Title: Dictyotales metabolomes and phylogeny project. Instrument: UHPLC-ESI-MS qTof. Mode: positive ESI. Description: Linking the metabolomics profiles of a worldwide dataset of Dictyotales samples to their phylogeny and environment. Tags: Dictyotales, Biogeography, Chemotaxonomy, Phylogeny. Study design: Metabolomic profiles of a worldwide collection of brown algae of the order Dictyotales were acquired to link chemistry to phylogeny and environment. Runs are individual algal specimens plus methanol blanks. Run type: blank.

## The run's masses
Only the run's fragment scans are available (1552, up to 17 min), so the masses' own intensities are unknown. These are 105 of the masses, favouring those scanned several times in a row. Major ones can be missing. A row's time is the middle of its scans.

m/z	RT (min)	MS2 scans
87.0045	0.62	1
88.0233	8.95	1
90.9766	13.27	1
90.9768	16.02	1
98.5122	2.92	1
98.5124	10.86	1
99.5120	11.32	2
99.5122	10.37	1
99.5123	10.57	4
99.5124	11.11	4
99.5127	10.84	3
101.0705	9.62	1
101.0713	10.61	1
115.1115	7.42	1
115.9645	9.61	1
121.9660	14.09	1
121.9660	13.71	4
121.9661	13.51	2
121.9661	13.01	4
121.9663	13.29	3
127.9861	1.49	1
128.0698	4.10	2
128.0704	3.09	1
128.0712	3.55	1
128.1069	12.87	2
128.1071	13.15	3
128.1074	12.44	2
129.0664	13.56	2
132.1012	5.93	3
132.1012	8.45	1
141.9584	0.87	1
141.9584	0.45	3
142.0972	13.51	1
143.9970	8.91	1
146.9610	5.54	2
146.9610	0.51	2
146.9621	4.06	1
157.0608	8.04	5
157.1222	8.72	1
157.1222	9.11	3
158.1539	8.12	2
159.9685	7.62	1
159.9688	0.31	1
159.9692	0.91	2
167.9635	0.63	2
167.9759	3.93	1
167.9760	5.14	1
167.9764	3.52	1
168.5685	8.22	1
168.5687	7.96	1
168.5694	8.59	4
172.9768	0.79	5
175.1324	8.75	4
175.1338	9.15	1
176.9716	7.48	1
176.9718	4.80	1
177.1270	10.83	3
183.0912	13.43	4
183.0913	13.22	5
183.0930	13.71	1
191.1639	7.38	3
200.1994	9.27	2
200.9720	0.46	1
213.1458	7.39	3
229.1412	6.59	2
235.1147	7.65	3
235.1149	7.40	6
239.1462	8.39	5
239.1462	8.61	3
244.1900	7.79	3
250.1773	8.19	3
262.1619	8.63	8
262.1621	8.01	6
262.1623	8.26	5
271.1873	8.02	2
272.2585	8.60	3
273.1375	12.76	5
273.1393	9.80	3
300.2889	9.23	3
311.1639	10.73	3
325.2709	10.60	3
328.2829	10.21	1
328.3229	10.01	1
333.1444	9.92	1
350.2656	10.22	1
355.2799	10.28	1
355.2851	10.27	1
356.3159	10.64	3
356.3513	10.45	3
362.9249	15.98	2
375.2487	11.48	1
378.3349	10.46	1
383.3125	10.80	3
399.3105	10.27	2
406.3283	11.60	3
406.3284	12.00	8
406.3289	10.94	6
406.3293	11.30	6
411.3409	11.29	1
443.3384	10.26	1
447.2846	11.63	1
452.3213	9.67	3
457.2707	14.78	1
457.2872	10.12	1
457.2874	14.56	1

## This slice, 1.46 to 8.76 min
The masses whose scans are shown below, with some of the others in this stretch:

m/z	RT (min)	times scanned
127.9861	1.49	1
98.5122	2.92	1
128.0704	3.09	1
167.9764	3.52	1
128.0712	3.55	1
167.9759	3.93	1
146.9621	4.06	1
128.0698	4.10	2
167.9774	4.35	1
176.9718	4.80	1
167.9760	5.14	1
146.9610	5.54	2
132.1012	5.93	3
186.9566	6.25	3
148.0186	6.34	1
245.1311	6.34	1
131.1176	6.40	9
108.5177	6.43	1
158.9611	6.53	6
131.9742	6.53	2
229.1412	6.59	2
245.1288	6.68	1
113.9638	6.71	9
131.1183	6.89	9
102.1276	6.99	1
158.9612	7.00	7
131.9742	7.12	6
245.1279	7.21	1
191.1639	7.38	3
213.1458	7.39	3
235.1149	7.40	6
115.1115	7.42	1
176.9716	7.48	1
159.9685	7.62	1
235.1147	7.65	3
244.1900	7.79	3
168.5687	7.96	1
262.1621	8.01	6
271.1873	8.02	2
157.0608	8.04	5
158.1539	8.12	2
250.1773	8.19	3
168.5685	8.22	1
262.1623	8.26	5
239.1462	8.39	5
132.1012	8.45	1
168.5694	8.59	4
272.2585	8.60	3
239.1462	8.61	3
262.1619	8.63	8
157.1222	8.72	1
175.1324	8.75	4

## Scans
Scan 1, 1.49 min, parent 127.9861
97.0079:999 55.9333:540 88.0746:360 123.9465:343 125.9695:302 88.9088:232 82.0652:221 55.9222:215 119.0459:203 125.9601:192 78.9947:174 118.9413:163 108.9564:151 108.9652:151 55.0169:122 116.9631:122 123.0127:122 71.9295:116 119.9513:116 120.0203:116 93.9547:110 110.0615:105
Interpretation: Not annotated.

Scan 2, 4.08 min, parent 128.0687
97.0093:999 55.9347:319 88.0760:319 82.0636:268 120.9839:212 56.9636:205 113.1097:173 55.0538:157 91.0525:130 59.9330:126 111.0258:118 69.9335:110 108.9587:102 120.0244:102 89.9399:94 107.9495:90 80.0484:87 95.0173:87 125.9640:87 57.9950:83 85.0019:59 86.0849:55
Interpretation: Precursor loses CH2O2 to 82.0636.

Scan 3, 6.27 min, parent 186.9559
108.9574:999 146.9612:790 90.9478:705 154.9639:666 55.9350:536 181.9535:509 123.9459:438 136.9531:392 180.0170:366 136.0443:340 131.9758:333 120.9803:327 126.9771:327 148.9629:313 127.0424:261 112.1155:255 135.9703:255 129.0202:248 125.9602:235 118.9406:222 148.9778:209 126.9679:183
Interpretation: Reads as inorganic or metal-containing ion.

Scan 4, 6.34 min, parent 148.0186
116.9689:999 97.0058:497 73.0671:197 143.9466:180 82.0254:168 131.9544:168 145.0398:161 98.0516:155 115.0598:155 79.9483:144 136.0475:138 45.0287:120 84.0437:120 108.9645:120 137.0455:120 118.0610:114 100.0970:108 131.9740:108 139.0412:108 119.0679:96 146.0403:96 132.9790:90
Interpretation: Unknown.

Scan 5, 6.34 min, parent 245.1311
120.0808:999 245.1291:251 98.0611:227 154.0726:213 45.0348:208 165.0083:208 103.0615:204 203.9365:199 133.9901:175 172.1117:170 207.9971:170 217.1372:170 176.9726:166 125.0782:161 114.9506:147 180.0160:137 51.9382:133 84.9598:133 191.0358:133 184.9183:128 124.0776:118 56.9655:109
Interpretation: Precursor loses CO to 217.1372.

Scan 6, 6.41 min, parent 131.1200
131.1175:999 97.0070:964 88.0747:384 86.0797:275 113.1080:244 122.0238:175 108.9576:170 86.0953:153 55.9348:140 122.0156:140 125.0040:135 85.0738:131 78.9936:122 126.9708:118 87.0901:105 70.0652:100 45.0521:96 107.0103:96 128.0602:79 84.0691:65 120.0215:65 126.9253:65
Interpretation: Unassigned.

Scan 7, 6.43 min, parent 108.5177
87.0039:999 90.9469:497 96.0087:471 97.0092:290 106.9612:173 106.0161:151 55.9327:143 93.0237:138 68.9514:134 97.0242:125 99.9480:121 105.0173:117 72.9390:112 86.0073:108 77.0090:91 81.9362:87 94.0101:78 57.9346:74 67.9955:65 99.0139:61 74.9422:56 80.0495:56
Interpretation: Unknown.

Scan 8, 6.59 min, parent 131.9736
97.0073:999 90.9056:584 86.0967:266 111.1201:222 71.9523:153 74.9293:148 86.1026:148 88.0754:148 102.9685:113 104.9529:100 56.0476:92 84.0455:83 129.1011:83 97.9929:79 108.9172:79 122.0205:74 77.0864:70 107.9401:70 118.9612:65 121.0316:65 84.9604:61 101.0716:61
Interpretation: Precursor loses C2H4O2 to 71.9523.

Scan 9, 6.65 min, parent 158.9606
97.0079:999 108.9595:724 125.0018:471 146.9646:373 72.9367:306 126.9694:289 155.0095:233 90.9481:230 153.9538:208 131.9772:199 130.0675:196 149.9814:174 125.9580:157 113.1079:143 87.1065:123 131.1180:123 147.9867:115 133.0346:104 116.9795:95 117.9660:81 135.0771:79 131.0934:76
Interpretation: Reads as inorganic or metal-containing ion.

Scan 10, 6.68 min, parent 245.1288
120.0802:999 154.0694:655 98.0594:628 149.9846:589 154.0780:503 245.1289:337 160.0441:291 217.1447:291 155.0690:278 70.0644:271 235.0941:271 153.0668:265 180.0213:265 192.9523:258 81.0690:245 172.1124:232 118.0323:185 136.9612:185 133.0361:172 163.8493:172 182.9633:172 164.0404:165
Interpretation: Tentative composition C14H17N2O2+. Much of the strong signal is not assigned to this ion.

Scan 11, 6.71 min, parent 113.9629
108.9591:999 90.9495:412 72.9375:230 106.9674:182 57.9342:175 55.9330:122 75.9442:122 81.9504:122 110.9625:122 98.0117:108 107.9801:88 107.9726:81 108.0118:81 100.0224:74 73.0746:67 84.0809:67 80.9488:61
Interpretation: Reads as inorganic or metal-containing ion.

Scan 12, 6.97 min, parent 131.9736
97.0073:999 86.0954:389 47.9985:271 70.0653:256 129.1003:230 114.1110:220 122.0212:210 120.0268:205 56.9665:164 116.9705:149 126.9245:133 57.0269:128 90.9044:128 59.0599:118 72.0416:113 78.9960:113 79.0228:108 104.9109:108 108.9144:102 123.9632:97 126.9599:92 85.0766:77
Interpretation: Unknown.

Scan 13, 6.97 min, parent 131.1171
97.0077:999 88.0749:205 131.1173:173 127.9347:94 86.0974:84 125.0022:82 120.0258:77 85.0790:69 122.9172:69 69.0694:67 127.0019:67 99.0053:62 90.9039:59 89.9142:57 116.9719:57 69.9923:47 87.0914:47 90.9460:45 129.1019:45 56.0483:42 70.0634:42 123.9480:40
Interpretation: Tentative composition C6H15N2O+. Much of the strong signal is not assigned to this ion.

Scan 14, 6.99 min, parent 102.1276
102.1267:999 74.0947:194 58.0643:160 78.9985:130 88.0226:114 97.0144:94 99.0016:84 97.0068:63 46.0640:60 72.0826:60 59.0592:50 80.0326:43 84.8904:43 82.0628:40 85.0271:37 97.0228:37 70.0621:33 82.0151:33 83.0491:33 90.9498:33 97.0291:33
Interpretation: C6H16N+; most likely C6H15N as [M+H]+. No structure assigned.

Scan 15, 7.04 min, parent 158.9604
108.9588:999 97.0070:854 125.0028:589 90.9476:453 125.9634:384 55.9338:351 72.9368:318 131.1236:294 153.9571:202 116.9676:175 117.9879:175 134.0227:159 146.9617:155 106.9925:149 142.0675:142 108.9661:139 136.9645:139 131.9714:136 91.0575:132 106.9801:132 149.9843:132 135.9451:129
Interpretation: Reads as inorganic or metal-containing ion.

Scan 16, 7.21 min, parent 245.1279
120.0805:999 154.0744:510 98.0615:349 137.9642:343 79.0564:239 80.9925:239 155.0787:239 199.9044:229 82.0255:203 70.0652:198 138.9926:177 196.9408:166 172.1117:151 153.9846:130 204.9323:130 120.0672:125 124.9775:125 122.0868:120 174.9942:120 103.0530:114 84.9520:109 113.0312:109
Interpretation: The ion is C14H17N2O2+. Much of the strong signal is not assigned to this ion.

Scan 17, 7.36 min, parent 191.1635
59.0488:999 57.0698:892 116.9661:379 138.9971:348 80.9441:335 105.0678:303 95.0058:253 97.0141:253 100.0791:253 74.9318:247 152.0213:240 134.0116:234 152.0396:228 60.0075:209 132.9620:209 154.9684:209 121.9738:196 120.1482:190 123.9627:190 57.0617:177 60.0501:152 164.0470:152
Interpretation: Tentative composition C10H23O3+. Much of the strong signal is not assigned to this ion.

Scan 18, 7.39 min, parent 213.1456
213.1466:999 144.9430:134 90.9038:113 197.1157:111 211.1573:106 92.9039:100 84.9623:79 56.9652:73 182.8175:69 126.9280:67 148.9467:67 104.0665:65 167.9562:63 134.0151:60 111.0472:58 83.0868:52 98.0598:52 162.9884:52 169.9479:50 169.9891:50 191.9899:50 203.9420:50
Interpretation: The ion is C10H22NaO3+. This ion alone may not settle the call.

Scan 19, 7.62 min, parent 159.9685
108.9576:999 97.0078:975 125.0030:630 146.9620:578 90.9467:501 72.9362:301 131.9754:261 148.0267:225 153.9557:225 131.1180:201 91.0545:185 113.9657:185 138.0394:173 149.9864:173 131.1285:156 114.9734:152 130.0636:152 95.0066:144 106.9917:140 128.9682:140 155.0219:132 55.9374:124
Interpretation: Reads as inorganic or metal-containing ion.

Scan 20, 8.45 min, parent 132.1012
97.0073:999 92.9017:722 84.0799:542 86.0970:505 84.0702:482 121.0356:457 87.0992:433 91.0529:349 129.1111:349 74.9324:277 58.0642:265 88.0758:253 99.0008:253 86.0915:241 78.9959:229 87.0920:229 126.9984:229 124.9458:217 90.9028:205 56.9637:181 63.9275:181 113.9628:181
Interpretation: Tentative composition C6H14NO2+. Much of the strong signal is not assigned to this ion.

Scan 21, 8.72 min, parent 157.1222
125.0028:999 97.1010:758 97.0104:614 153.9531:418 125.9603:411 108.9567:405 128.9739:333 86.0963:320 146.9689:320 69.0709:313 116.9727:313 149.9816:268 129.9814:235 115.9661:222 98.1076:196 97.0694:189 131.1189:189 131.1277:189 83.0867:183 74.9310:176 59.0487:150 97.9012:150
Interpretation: Precursor loses C2H4O2 to 97.1010.

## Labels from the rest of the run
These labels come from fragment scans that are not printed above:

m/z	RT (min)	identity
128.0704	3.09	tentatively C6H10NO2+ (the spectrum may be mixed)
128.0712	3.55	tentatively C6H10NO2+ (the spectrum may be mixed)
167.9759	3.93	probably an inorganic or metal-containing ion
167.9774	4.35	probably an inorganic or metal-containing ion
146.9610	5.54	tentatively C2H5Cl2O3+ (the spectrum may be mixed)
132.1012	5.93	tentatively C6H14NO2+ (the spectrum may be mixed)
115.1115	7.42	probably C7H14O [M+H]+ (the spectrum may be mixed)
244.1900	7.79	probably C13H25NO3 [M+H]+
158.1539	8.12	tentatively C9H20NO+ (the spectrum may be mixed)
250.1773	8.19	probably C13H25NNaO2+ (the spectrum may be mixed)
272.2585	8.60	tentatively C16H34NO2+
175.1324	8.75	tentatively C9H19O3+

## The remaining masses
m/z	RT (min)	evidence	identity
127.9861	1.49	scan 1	no label
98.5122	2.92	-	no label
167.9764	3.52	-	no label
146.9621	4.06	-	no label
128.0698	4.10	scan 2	no label
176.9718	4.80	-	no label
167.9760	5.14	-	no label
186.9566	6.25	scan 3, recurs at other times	probably an inorganic or metal-containing ion (perhaps background, or a peak's tail)
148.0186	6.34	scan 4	no label
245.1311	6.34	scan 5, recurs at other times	no label (perhaps background, or a peak's tail)
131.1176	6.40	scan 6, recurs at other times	no label (perhaps background, or a peak's tail)
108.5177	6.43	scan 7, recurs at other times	no label (perhaps background, or a peak's tail)
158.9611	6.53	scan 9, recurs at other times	probably an inorganic or metal-containing ion (perhaps background, or a peak's tail)
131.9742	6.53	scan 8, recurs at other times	no label (perhaps background, or a peak's tail)
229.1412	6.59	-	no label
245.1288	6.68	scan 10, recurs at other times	tentatively C14H17N2O2+ (the spectrum may be mixed) (perhaps background, or a peak's tail)
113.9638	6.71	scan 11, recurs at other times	probably an inorganic or metal-containing ion (perhaps background, or a peak's tail)
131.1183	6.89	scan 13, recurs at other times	tentatively C6H15N2O+ (the spectrum may be mixed) (perhaps background, or a peak's tail)
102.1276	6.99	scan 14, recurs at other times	probably C6H15N [M+H]+ (perhaps background, or a peak's tail)
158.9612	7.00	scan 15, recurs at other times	probably an inorganic or metal-containing ion (perhaps background, or a peak's tail)
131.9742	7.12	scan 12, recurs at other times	no label (perhaps background, or a peak's tail)
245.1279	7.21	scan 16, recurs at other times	probably C14H17N2O2+ (the spectrum may be mixed) (perhaps background, or a peak's tail)
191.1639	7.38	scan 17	tentatively C10H23O3+ (the spectrum may be mixed)
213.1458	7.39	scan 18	probably C10H22NaO3+
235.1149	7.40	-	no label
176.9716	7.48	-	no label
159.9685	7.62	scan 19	probably an inorganic or metal-containing ion
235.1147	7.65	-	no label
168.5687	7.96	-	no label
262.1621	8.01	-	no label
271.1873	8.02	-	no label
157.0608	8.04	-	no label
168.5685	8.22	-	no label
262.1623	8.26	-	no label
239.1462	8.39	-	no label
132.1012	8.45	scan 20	tentatively C6H14NO2+ (the spectrum may be mixed)
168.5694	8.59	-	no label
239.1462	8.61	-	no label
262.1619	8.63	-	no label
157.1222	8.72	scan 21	no label